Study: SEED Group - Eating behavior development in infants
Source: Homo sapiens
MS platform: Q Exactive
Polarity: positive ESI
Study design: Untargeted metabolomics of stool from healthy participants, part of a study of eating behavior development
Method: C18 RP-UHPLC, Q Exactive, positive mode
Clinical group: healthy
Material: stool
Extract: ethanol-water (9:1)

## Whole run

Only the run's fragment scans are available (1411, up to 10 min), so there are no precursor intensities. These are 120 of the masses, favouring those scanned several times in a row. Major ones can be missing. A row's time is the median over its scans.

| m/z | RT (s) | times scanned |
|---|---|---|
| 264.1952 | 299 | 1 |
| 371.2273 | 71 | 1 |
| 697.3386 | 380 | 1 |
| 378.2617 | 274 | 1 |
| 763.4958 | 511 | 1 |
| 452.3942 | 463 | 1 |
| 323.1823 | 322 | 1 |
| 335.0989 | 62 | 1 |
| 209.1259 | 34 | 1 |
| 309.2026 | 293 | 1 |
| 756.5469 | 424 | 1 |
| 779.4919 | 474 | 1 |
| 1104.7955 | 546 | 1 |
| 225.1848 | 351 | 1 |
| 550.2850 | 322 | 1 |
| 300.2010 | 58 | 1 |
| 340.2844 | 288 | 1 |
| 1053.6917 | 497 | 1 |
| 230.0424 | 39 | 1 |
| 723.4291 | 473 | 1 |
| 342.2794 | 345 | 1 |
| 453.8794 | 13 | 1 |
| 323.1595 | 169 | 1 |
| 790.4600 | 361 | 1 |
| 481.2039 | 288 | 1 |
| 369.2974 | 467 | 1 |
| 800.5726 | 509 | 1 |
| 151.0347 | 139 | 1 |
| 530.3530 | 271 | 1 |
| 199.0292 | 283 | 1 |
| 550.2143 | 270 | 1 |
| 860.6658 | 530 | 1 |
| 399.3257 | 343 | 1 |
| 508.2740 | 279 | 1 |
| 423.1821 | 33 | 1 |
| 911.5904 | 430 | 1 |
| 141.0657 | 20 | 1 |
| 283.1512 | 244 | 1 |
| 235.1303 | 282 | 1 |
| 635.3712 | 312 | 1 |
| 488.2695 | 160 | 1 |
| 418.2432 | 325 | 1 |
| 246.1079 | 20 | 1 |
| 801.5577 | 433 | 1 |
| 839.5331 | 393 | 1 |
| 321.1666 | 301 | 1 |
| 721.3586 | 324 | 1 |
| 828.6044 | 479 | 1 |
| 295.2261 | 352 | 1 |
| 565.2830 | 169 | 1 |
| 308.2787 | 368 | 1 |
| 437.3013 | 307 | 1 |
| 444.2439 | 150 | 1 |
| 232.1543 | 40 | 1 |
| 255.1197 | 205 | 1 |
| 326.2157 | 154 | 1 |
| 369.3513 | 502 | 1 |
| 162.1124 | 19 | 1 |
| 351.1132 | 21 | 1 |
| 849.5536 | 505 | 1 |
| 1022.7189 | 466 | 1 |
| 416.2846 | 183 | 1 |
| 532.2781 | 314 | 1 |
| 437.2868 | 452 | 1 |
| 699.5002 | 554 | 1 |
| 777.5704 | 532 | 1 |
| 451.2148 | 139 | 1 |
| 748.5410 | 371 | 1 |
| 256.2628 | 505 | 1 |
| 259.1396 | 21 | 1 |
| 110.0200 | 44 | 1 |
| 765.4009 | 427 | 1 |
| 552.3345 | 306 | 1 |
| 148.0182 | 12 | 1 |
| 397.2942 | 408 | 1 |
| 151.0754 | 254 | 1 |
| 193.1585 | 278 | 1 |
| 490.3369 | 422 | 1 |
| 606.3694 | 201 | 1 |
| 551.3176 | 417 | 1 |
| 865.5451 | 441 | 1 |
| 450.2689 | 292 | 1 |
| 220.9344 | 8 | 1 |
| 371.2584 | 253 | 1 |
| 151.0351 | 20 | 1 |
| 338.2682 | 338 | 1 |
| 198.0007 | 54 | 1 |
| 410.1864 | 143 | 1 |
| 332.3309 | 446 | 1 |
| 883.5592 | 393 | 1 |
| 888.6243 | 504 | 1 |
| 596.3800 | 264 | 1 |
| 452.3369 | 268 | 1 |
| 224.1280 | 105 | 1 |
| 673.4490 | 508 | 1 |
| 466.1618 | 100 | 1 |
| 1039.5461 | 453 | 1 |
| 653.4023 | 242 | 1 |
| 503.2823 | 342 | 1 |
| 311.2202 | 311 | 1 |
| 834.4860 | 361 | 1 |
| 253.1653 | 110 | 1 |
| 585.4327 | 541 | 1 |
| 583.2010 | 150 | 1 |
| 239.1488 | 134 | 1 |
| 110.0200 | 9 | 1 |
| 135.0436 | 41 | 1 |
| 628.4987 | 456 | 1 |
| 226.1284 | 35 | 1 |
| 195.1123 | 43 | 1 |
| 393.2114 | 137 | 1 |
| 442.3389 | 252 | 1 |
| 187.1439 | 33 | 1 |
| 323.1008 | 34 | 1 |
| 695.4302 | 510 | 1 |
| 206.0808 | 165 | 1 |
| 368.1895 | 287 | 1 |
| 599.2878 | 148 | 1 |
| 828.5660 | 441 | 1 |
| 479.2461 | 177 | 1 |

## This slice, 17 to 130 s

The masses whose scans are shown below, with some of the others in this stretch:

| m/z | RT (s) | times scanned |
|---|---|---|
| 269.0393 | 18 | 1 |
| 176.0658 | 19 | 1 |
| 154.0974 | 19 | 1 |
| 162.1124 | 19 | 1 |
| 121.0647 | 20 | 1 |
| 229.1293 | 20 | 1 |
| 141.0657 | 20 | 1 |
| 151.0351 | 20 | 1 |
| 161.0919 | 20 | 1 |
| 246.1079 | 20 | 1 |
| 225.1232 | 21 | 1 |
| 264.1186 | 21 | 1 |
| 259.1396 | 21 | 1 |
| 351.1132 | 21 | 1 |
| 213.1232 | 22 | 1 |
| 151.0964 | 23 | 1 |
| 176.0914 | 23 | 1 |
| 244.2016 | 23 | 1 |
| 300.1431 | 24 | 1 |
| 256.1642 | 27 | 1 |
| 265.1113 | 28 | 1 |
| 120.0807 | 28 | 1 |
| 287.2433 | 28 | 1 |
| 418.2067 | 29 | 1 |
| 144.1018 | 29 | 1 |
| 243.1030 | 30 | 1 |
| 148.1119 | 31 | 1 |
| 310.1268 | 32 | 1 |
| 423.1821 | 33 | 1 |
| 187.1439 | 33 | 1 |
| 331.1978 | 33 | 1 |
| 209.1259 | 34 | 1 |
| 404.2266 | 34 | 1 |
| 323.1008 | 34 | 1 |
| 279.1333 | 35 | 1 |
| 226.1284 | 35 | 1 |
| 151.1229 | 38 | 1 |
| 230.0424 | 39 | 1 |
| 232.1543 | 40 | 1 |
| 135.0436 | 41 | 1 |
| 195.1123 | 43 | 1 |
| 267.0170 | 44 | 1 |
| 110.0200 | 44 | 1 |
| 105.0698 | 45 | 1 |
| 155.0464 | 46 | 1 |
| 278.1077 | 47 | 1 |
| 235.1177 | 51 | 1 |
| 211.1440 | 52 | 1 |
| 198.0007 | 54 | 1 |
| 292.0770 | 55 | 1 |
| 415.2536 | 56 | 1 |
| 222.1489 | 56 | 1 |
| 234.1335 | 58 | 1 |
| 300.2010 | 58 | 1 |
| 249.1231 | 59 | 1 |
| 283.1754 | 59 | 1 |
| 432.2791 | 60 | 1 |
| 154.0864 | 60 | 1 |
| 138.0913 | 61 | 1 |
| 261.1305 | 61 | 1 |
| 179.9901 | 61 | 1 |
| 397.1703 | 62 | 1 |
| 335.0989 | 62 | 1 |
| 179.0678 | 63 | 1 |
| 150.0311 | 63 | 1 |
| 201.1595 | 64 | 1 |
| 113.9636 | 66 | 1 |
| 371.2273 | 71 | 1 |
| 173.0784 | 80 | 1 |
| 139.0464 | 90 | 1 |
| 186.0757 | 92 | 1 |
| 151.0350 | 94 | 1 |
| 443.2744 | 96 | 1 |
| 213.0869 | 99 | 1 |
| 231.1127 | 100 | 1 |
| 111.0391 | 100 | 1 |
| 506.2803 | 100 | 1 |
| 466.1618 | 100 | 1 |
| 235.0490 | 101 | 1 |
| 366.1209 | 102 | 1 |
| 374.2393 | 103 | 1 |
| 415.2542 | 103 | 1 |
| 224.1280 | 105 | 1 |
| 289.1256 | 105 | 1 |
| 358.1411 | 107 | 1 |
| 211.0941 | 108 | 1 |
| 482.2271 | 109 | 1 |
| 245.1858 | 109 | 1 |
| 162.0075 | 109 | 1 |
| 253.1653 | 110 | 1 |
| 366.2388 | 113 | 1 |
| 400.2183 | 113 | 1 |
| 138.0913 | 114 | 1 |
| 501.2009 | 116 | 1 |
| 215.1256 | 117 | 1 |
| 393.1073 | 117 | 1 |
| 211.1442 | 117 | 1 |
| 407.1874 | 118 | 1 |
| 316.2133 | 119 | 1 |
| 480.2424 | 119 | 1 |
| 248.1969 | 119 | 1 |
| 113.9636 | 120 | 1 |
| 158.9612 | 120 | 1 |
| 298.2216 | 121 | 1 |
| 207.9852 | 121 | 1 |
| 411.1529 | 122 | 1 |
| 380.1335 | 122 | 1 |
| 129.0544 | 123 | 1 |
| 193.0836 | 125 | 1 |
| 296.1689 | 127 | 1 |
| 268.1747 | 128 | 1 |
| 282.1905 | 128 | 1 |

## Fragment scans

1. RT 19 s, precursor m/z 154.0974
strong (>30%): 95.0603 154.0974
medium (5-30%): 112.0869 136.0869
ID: Composition C7H12N3O+; not identified further. Estimated probability 1.00.
Peaks:
  154.0974: C7H12N3O+ (precursor)
  136.0869: C7H10N3+
  112.0869: C5H10N3+
  95.0603: C5H7N2+

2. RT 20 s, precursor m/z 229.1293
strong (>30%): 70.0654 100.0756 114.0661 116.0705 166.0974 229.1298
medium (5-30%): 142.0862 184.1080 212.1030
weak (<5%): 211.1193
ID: Formula C9H16N4O3, ion [M+H]+. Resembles N(delta)-(5-Methyl-4-oxo-2-imidazolin-2-yl)ornithine (CC1N=C(NCCCC(N)C(=O)O)NC1=O) but not peak for peak; possibly an isomer. Ambiguous: Cc1[nH]c(NCCCC(N)C(=O)O)nc1O fits too. (Organic acids and derivatives > Carboxylic acids and derivatives).
Peaks:
  229.1298: C9H17N4O3+ (precursor)
  212.1030: C9H14N3O3+
  211.1193: C9H15N4O2+
  184.1080: C8H14N3O2+
  166.0974: C8H12N3O+
  116.0705: C5H10NO2+
  114.0661: C4H8N3O+
  70.0654: C4H8N+

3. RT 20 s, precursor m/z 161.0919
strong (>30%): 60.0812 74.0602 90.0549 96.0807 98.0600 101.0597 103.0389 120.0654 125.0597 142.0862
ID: Composition C6H13N2O3+; not identified further. Estimated probability 0.99.
Peaks:
  120.0654: C4H10NO3+
  103.0389: C4H7O3+
  101.0597: C5H9O2+
  98.0600: C5H8NO+
  90.0549: C3H8NO2+
  74.0602: C3H8NO+
  60.0812: C3H10N+

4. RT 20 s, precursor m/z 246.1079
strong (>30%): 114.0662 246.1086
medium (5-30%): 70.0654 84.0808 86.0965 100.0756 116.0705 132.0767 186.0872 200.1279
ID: Ion formula probably C9H16N3O5+. Estimated probability 0.63.
Peaks:
  246.1086: C9H16N3O5+ (precursor)
  186.0872: C7H12N3O3+
  132.0767: C4H10N3O2+
  116.0705: C5H10NO2+
  114.0662: C4H8N3O+
  100.0756: C5H10NO+
  86.0965: C5H12N+
  84.0808: C5H10N+
  70.0654: C4H8N+

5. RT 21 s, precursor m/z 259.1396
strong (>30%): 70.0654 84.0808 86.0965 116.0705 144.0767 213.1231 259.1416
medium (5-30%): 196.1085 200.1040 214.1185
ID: Ion formula probably C10H19N4O4+. Estimated probability 0.85.
Peaks:
  259.1416: C10H19N4O4+ (precursor)
  214.1185: C9H16N3O3+
  196.1085: C9H14N3O2+
  144.0767: C5H10N3O2+
  116.0705: C5H10NO2+
  86.0965: C5H12N+
  84.0808: C5H10N+
  70.0654: C4H8N+

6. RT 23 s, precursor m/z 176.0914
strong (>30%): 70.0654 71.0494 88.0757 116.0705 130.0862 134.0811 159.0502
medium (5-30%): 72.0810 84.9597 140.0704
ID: Likely formula C7H13NO4 ([M+H]+, ion C7H14NO4+). Estimated probability 0.96.
Peaks:
  140.0704: C7H10NO2+
  134.0811: C5H12NO3+
  130.0862: C6H12NO2+
  116.0705: C5H10NO2+
  88.0757: C4H10NO+
  72.0810: C4H10N+
  71.0494: C4H7O+
  70.0654: C4H8N+

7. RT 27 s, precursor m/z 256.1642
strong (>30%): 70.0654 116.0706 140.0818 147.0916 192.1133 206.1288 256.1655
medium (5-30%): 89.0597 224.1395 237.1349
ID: Ion formula probably C12H22N3O3+. A better scan would help confirm this. Estimated probability 0.81.
Peaks:
  256.1655: C12H22N3O3+ (precursor)
  224.1395: C11H18N3O2+
  206.1288: C11H16N3O+
  192.1133: C10H14N3O+
  147.0916: C9H11N2+
  140.0818: C6H10N3O+
  116.0706: C5H10NO2+
  70.0654: C4H8N+

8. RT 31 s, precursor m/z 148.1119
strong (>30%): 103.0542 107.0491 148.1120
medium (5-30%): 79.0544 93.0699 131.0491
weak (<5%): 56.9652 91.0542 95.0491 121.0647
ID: Composition C10H14N+; not identified further. Estimated probability 0.98.
Peaks:
  148.1120: C10H14N+ (precursor)
  103.0542: C8H7+
  93.0699: C7H9+
  91.0542: C7H7+
  79.0544: C6H7+

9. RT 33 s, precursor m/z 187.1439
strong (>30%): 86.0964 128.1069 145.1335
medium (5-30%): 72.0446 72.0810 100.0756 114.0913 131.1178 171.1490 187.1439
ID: [M+H]+, C9H18N2O2, CC(=O)NCCCCCNC(C)=O, N-(5-acetamidopentyl)acetamide [level 2] A positional isomer or stereoisomer could give the same spectrum.
Peaks:
  187.1439: C9H19N2O2+ (precursor)
  145.1335: C7H17N2O+
  131.1178: C6H15N2O+
  128.1069: C7H14NO+
  114.0913: C6H12NO+
  100.0756: C5H10NO+
  86.0964: C5H12N+
  72.0810: C4H10N+
  72.0446: C3H6NO+

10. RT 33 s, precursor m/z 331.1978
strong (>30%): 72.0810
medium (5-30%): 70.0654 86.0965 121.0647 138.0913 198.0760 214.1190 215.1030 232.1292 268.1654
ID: Likely formula C14H26N4O5 ([M+H]+, ion C14H27N4O5+). Estimated probability 0.96.
Candidates for C14H26N4O5 [M+H]+, with the chance of each:
  Val-Asn-Val, CC(C)C(N)C(=O)NC(CC(N)=O)C(=O)NC(C(=O)O)C(C)C, p=0.40
  something else, p=0.60
Peaks:
  268.1654: C13H22N3O3+
  232.1292: C9H18N3O4+
  215.1030: C9H15N2O4+
  214.1190: C9H16N3O3+
  198.0760: C9H12NO4+
  138.0913: C8H12NO+
  121.0647: C8H9O+
  86.0965: C5H12N+
  72.0810: C4H10N+
  70.0654: C4H8N+

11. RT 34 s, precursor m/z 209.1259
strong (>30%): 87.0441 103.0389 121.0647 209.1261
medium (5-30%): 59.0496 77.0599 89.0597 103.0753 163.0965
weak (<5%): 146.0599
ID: Appears at about the same time as scan 9, and together they fit one molecule, C9H18N2O2, as [M+H]+ there and [M+Na]+ here. C9H18N2O2, seen as [M+Na]+; assigned to N-(5-acetamidopentyl)acetamide, CC(=O)NCCCCCNC(C)=O. This ion alone may not settle the call. Estimated probability 0.93.
Peaks:
  209.1261: C9H18N2NaO2+ (precursor)
  121.0647: C8H9O+
  103.0753: C5H11O2+
  87.0441: C4H7O2+
  77.0599: C3H9O2+
  59.0496: C3H7O+

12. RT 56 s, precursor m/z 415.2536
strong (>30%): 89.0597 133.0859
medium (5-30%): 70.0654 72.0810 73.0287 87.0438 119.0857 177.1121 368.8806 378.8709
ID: [M+H]+ of C18H38O10; probably Nonaethylene glycol, OCCOCCOCCOCCOCCOCCOCCOCCOCCO or a near isomer. Estimated probability 0.77. Class: Organooxygen compounds.
Candidates for C18H38O10 [M+H]+, with the chance of each:
  Nonaethylene glycol, OCCOCCOCCOCCOCCOCCOCCOCCOCCO, p=0.42
  something else, p=0.58
Peaks:
  177.1121: C8H17O4+
  119.0857: C9H11+
  89.0597: C4H9O2+
  87.0438: C4H7O2+
  73.0287: C3H5O2+

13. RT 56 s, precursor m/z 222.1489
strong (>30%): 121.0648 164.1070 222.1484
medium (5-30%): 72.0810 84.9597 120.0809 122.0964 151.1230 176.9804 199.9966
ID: Composition C13H20NO2+; not identified further. Estimated probability 1.00.
Peaks:
  222.1484: C13H20NO2+ (precursor)
  164.1070: C10H14NO+
  122.0964: C8H12N+
  121.0648: C8H9O+
  120.0809: C8H10N+
  72.0810: C4H10N+

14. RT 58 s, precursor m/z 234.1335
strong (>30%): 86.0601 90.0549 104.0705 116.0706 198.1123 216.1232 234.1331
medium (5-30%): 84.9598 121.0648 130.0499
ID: Likely formula C10H19NO5 ([M+H]+, ion C10H20NO5+). Estimated probability 0.95.
Candidates for C10H19NO5 [M+H]+, with the chance of each:
  CC(O)C(C)(C)C(O)C(=O)NCCC(=O)O, p=0.17
  something else, p=0.83
Peaks:
  234.1331: C10H20NO5+ (precursor)
  216.1232: C10H18NO4+
  198.1123: C10H16NO3+
  130.0499: C5H8NO3+
  121.0648: C8H9O+
  116.0706: C5H10NO2+
  104.0705: C4H10NO2+
  90.0549: C3H8NO2+
  86.0601: C4H8NO+

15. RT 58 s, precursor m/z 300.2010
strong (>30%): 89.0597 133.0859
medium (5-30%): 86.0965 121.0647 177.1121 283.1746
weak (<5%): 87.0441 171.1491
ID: C12H26O7, seen as [M+NH4]+; assigned to Hexaethylene glycol, OCCOCCOCCOCCOCCOCCO. Estimated probability 0.91. Class: Organooxygen compounds.
Candidates for C12H26O7 [M+NH4]+, with the chance of each:
  Hexaethylene glycol, OCCOCCOCCOCCOCCOCCO, p=0.91
  something else, p=0.09
Peaks:
  283.1746: C12H27O7+
  121.0647: C8H9O+
  89.0597: C4H9O2+
  87.0441: C4H7O2+

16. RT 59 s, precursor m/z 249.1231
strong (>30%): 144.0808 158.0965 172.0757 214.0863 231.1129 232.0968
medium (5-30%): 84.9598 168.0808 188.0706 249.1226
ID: Likely formula C13H16N2O3 ([M+H]+, ion C13H17N2O3+). Estimated probability 0.78.
Candidates for C13H16N2O3 [M+H]+, with the chance of each:
  2-amino-3-[2-(2-hydroxyethyl)-1H-indol-3-yl]propanoic acid, NC(Cc1c(CCO)[nH]c2ccccc12)C(=O)O, p=0.19
  NC(CC12OCCC1Nc1ccccc12)C(=O)O, p=0.03
  NC(CC12CCOC1Nc1ccccc12)C(=O)O, p=0.03
  something else, p=0.75
Peaks:
  249.1226: C13H17N2O3+ (precursor)
  232.0968: C13H14NO3+
  231.1129: C13H15N2O2+
  214.0863: C13H12NO2+
  188.0706: C11H10NO2+
  172.0757: C11H10NO+
  168.0808: C12H10N+
  158.0965: C11H12N+
  144.0808: C10H10N+

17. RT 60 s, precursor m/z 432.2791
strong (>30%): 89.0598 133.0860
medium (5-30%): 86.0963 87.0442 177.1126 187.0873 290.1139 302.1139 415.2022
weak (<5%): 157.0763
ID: Comes out with scan 12, and together they fit one molecule, C18H38O10, as [M+H]+ there and [M+NH4]+ here. So this ion is probably C18H42NO10+.
Peaks:
  177.1126: C8H17O4+
  89.0598: C4H9O2+
  87.0442: C4H7O2+

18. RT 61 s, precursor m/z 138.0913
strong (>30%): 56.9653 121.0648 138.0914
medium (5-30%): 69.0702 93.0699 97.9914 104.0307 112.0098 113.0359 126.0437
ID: Composition C8H12NO+; not identified further. Possibly formed in the source. Estimated probability 0.90.
Peaks:
  138.0914: C8H12NO+ (precursor)
  121.0648: C8H9O+
  93.0699: C7H9+
  69.0702: C5H9+

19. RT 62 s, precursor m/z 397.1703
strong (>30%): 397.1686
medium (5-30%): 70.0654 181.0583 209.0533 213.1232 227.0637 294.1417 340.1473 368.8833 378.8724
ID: Fragments with one fitting formula: 70.0654 C4H8N+. No confident formula. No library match.

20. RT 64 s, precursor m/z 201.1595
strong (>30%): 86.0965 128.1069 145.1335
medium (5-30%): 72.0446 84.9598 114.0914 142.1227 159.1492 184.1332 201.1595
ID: Composition C10H21N2O2+; not identified further. Estimated probability 1.00. Class: Carboxylic acids and derivatives.
Peaks:
  201.1595: C10H21N2O2+ (precursor)
  184.1332: C10H18NO2+
  159.1492: C8H19N2O+
  145.1335: C7H17N2O+
  142.1227: C8H16NO+
  128.1069: C7H14NO+
  114.0914: C6H12NO+
  86.0965: C5H12N+
  72.0446: C3H6NO+

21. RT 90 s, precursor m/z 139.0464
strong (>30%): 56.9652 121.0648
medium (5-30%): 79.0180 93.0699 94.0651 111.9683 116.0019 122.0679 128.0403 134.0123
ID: Fragments with one fitting formula: 94.0651 C6H8N+, 93.0699 C7H9+. No confident formula. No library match.

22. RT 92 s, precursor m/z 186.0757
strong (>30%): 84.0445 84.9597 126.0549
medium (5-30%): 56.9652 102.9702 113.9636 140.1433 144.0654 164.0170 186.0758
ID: Composition C8H12NO4+; not identified further. Estimated probability 1.00.
Candidates for C8H13NO5 [M+H-H2O]+, with the chance of each:
  CC(=O)NC1C2OCC(O2)C(O)C1O, p=0.16
  something else, p=0.84
Peaks:
  186.0758: C8H12NO4+ (precursor)
  144.0654: C6H10NO3+
  126.0549: C6H8NO2+
  84.0445: C4H6NO+

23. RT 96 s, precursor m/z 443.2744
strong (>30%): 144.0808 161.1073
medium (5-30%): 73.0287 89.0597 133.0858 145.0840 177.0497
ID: Candidate ion formulas, none certain: C22H39N2O7+, score 0.64. If right, neutral C22H38N2O7, [M+H]+. Under C22H39N2O7+: fragment formulas: 177.0497 C5H9N2O5+, 161.1073 C10H13N2+, 144.0808 C10H10N+, 89.0597 C4H9O2+, 73.0287 C3H5O2+. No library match.

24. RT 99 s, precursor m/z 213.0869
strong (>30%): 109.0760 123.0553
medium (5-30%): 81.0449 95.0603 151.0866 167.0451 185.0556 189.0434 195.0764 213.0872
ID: Likely formula C9H12N2O4 ([M+H]+, ion C9H13N2O4+). Estimated probability 0.98. Class: Carboxylic acids and derivatives.
Peaks:
  213.0872: C9H13N2O4+ (precursor)
  195.0764: C9H11N2O3+
  185.0556: C7H9N2O4+
  167.0451: C7H7N2O3+
  151.0866: C8H11N2O+
  123.0553: C6H7N2O+
  109.0760: C6H9N2+
  95.0603: C5H7N2+
  81.0449: C4H5N2+

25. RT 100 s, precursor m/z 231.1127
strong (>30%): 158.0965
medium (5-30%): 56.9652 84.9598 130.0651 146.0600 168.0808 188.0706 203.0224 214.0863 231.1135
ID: Tentative: Tetrahydroharman-3-carboxylic acid (C13H14N2O2, [M+H]+), CC1NC(C(=O)O)Cc2c1[nH]c1ccccc21, or a close isomer.
Peaks:
  231.1135: C13H15N2O2+ (precursor)
  214.0863: C13H12NO2+
  188.0706: C11H10NO2+
  168.0808: C12H10N+
  158.0965: C11H12N+
  146.0600: C9H8NO+
  130.0651: C9H8N+

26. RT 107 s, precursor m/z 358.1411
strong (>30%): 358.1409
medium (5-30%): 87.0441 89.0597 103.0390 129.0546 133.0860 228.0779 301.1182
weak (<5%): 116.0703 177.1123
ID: Candidate ion formulas, none certain: C16H25NO6P+, score 0.89. If right, neutral C16H24NO6P, [M+H]+. Under C16H25NO6P+: assigned product ions: 228.0779 C10H15NO3P+, 129.0546 C6H9O3+, 116.0703 C5H10NO2+, 103.0390 C4H7O3+, 89.0597 C4H9O2+, 87.0441 C4H7O2+. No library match.

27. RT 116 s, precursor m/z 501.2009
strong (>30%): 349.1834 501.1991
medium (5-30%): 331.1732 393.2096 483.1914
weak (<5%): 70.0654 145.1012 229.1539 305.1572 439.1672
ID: Losses from the precursor: H2O to 483.1914. Fragments with one fitting formula: 145.1012 C11H13+, 70.0654 C4H8N+. Candidate ion formulas, none certain: C21H33N4O8S+, score 0.30. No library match.

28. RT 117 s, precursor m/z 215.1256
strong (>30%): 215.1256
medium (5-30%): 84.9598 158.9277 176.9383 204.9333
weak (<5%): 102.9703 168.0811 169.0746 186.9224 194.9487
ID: Reads as inorganic or metal-containing ion. A better scan would help confirm this. Estimated probability 0.78.

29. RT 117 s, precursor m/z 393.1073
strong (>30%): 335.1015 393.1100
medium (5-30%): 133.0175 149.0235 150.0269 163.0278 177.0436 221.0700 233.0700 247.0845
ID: Candidate ion formulas, none certain: C13H21N4O8S+, score 0.08. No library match.

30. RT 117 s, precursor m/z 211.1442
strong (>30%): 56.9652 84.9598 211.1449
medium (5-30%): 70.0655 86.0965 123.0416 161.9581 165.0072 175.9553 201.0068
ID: Composition C11H19N2O2+; not identified further.

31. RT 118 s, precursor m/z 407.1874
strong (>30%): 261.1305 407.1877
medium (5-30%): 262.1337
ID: Likely formula C16H32O10 ([M+Na]+, ion C16H32NaO10+). Estimated probability 0.82.
Candidates for C16H32O10 [M+Na]+, with the chance of each:
  CC1OC(OCCOCCOCCOCCOCCO)C(O)C(O)C1O (in silico), p=0.12
  something else, p=0.88
Peaks:
  407.1877: C16H32NaO10+ (precursor)
  261.1305: C10H22NaO6+

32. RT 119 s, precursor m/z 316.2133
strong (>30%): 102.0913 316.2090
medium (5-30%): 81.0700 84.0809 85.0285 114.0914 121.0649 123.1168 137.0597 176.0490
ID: Fragments with one fitting formula: 123.1168 C9H15+, 114.0914 C6H12NO+, 102.0913 C5H12NO+, 85.0285 C4H5O2+, 84.0809 C5H10N+, 81.0700 C6H9+. No confident formula. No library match.

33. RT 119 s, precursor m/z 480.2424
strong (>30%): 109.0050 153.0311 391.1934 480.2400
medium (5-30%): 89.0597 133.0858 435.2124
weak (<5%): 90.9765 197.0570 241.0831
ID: Ion formula probably C19H39NNaO11+. This ion alone may not settle the call. Estimated probability 0.61.
Peaks:
  480.2400: C19H39NNaO11+ (precursor)
  391.1934: C16H32NaO9+
  89.0597: C4H9O2+

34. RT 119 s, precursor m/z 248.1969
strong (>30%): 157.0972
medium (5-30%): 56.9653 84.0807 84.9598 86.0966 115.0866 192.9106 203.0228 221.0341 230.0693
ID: Fragments with one fitting formula: 115.0866 C5H11N2O+, 86.0966 C5H12N+, 84.0807 C5H10N+. No confident formula. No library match.

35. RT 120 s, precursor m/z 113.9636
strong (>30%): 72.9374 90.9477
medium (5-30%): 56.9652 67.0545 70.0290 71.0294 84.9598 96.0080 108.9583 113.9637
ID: Probably not a sample metabolite as such: iron adduct ion, FeC2H4NO+. Estimated probability 0.97.

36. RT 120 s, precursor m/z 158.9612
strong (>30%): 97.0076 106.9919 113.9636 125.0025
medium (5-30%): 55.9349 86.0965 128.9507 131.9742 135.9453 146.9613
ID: Probably not a sample metabolite as such: iron adduct ion, FeC3H5NO3+. Estimated probability 0.96.

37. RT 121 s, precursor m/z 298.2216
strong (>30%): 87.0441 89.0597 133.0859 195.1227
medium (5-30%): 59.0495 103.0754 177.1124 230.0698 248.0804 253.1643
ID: Ion formula probably C13H32NO6+. Estimated probability 0.61.
Peaks:
  253.1643: C11H25O6+
  195.1227: C8H19O5+
  103.0754: C5H11O2+
  89.0597: C4H9O2+
  87.0441: C4H7O2+
  59.0495: C3H7O+

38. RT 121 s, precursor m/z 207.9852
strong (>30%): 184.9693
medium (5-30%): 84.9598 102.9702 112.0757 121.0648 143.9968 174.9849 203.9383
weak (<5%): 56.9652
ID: Probably not a sample metabolite as such: calcium adduct ion, CaC6H6N3OS+. Estimated probability 0.63.

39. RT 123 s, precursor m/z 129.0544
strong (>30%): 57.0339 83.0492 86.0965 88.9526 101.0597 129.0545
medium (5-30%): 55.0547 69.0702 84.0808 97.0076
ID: Losses from the precursor: CO to 101.0597, CH2O2 to 83.0492, C2H2O3 to 55.0547. Fragments with one fitting formula: 101.0597 C5H9O2+, 83.0492 C5H7O+, 69.0702 C5H9+, 57.0339 C3H5O+, 55.0547 C4H7+. No confident formula. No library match.

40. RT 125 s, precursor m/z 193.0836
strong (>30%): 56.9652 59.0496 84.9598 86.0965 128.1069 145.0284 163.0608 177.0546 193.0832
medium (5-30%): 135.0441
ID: Fragments with one fitting formula: 86.0965 C5H12N+, 59.0496 C3H7O+. No confident formula. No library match.

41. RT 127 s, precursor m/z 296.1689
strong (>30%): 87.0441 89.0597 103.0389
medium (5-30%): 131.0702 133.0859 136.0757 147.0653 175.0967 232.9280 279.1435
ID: Tentatively 1,4,7,10,13,16-hexaoxacyclooctadecan-2-one, O=C1COCCOCCOCCOCCOCCO1 (C12H22O7, [M+NH4]+). Estimated probability 0.64.
Candidates for C12H22O7 [M+NH4]+, with the chance of each:
  1,4,7,10,13,16-hexaoxacyclooctadecan-2-one, O=C1COCCOCCOCCOCCOCCO1, p=0.64
  something else, p=0.36
Peaks:
  279.1435: C12H23O7+
  175.0967: C8H15O4+
  147.0653: C6H11O4+
  131.0702: C6H11O3+
  103.0389: C4H7O3+
  89.0597: C4H9O2+
  87.0441: C4H7O2+

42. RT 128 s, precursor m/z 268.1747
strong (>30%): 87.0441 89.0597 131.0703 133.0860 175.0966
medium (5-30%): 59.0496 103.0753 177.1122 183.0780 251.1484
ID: Likely formula C11H22O6 ([M+NH4]+, ion C11H26NO6+). Estimated probability 0.93.
Candidates for C11H22O6 [M+NH4]+, with the chance of each:
  COCCOCCOCCOCCOCC=O, p=0.22
  methyl 3-[2-[2-(2-methoxyethoxy)ethoxy]ethoxy]propanoate, COCCOCCOCCOCCC(=O)OC, p=0.14
  something else, p=0.64
Peaks:
  251.1484: C11H23O6+
  177.1122: C8H17O4+
  175.0966: C8H15O4+
  131.0703: C6H11O3+
  103.0753: C5H11O2+
  89.0597: C4H9O2+
  87.0441: C4H7O2+
  59.0496: C3H7O+

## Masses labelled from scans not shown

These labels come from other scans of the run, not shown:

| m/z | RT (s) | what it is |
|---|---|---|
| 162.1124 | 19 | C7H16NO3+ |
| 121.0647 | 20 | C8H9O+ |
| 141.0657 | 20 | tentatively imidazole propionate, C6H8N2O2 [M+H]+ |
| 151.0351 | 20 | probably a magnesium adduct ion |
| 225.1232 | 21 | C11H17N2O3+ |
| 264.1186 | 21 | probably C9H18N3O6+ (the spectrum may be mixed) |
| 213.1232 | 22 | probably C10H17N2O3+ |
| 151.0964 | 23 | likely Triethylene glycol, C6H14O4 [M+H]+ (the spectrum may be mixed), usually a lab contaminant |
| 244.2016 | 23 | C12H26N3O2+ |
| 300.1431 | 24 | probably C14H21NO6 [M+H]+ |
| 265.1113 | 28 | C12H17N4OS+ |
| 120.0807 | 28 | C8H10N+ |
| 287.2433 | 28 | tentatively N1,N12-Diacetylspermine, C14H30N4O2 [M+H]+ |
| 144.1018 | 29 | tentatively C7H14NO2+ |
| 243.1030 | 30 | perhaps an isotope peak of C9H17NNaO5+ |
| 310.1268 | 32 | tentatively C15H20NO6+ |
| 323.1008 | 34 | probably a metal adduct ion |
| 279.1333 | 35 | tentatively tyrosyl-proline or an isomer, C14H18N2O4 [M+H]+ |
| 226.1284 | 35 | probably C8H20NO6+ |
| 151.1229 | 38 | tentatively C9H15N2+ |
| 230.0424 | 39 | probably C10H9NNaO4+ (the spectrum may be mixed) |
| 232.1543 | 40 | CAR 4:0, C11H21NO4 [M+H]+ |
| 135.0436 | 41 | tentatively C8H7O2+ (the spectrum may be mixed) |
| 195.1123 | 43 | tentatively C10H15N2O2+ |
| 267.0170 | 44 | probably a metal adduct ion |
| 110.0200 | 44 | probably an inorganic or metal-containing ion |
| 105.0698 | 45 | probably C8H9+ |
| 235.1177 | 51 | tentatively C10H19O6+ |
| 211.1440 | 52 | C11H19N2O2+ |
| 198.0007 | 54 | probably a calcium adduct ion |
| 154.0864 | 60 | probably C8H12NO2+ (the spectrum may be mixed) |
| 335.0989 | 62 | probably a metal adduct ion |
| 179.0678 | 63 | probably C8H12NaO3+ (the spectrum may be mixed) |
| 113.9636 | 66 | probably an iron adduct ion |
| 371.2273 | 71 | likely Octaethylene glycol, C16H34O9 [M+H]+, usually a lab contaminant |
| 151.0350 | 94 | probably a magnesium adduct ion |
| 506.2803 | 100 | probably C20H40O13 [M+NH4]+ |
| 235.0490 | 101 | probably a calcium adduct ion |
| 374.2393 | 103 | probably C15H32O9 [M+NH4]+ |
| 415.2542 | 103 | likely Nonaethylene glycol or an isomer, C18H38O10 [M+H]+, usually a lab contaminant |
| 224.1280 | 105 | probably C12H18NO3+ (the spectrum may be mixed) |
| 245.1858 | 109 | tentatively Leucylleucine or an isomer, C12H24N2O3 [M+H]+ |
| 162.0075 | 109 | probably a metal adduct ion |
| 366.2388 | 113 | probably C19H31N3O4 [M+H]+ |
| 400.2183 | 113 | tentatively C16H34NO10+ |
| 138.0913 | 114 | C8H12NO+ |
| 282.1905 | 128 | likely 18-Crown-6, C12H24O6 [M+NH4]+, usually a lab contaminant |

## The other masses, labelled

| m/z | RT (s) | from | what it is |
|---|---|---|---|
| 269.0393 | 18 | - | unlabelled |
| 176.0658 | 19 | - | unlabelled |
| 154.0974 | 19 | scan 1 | C7H12N3O+ |
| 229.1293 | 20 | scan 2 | tentatively N(delta)-(5-Methyl-4-oxo-2-imidazolin-2-yl)ornithine or an isomer, C9H16N4O3 [M+H]+ |
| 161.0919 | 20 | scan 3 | C6H13N2O3+ |
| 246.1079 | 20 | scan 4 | tentatively C9H16N3O5+ |
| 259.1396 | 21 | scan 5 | tentatively C10H19N4O4+ |
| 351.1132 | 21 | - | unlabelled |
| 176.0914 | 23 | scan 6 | probably C7H13NO4 [M+H]+ |
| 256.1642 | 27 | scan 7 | tentatively C12H22N3O3+ |
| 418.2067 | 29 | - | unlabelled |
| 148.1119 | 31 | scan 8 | C10H14N+ |
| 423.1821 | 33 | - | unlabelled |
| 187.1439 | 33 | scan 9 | putatively N-(5-acetamidopentyl)acetamide, C9H18N2O2 [M+H]+ |
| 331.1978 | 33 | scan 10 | probably C14H26N4O5 [M+H]+ |
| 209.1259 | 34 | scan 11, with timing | probably [M+Na]+ of the molecule that gives 187.1439 (putatively N-(5-acetamidopentyl)acetamide) |
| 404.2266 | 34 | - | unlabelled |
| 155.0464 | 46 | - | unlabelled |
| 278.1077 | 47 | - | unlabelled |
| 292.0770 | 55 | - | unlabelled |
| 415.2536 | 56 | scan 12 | likely Nonaethylene glycol or an isomer, C18H38O10 [M+H]+, usually a lab contaminant |
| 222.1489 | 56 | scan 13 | C13H20NO2+ |
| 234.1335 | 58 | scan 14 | probably C10H19NO5 [M+H]+ |
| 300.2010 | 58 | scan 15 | Hexaethylene glycol, C12H26O7 [M+NH4]+, usually a lab contaminant |
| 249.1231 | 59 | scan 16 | probably C13H16N2O3 [M+H]+ |
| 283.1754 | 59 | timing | probably [M+H]+ of the molecule that gives 300.2010 (Hexaethylene glycol), usually a lab contaminant |
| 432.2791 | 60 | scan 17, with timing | probably [M+NH4]+ of the molecule that gives 415.2536 (likely Nonaethylene glycol or an isomer), usually a lab contaminant |
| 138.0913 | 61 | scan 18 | C8H12NO+ |
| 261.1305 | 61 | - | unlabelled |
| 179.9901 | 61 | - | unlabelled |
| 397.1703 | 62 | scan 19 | unlabelled |
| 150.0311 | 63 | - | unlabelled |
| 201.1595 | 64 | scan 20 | C10H21N2O2+ |
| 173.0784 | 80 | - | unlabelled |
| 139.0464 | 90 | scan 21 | unlabelled |
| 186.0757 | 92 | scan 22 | C8H12NO4+ |
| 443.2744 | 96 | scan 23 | unlabelled |
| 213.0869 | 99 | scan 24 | probably C9H12N2O4 [M+H]+ |
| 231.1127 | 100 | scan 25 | tentatively Tetrahydroharman-3-carboxylic acid or an isomer, C13H14N2O2 [M+H]+ |
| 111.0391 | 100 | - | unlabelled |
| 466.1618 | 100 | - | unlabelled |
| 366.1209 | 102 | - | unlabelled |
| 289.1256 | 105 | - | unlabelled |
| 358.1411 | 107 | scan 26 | unlabelled |
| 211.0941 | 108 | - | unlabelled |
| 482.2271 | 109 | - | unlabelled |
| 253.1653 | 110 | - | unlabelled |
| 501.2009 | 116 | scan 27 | unlabelled |
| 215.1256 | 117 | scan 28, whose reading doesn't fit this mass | unlabelled |
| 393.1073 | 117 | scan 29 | unlabelled |
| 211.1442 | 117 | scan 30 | probably C11H19N2O2+ |
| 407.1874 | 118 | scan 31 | probably C16H32O10 [M+Na]+ |
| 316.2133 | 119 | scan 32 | unlabelled |
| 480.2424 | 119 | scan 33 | tentatively C19H39NNaO11+ |
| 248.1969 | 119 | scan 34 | unlabelled |
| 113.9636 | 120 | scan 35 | probably an iron adduct ion |
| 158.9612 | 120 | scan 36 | probably an iron adduct ion |
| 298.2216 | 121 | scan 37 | tentatively C13H32NO6+ |
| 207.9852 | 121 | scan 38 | probably a calcium adduct ion |
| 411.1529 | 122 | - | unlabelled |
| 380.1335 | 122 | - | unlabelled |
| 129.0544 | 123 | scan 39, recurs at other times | unlabelled (perhaps background, or a peak's tail) |
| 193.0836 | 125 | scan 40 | unlabelled |
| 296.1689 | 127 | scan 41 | tentatively 1,4,7,10,13,16-hexaoxacyclooctadecan-2-one, C12H22O7 [M+NH4]+, usually a lab contaminant |
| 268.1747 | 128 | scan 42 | probably C11H22O6 [M+NH4]+ |

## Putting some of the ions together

- At 33 s, 2 masses probably come from one molecule, putatively N-(5-acetamidopentyl)acetamide (C9H18N2O2): 187.1439 [M+H]+ and 209.1259 [M+Na]+.
- At 56 s, 2 masses probably come from one molecule, likely Nonaethylene glycol or an isomer (C18H38O10), usually a lab contaminant: 415.2536 [M+H]+ and 432.2791 [M+NH4]+.
- At 58 s, 2 masses probably come from one molecule, Hexaethylene glycol (C12H26O7), usually a lab contaminant: 300.2010 [M+NH4]+ and 283.1754 [M+H]+.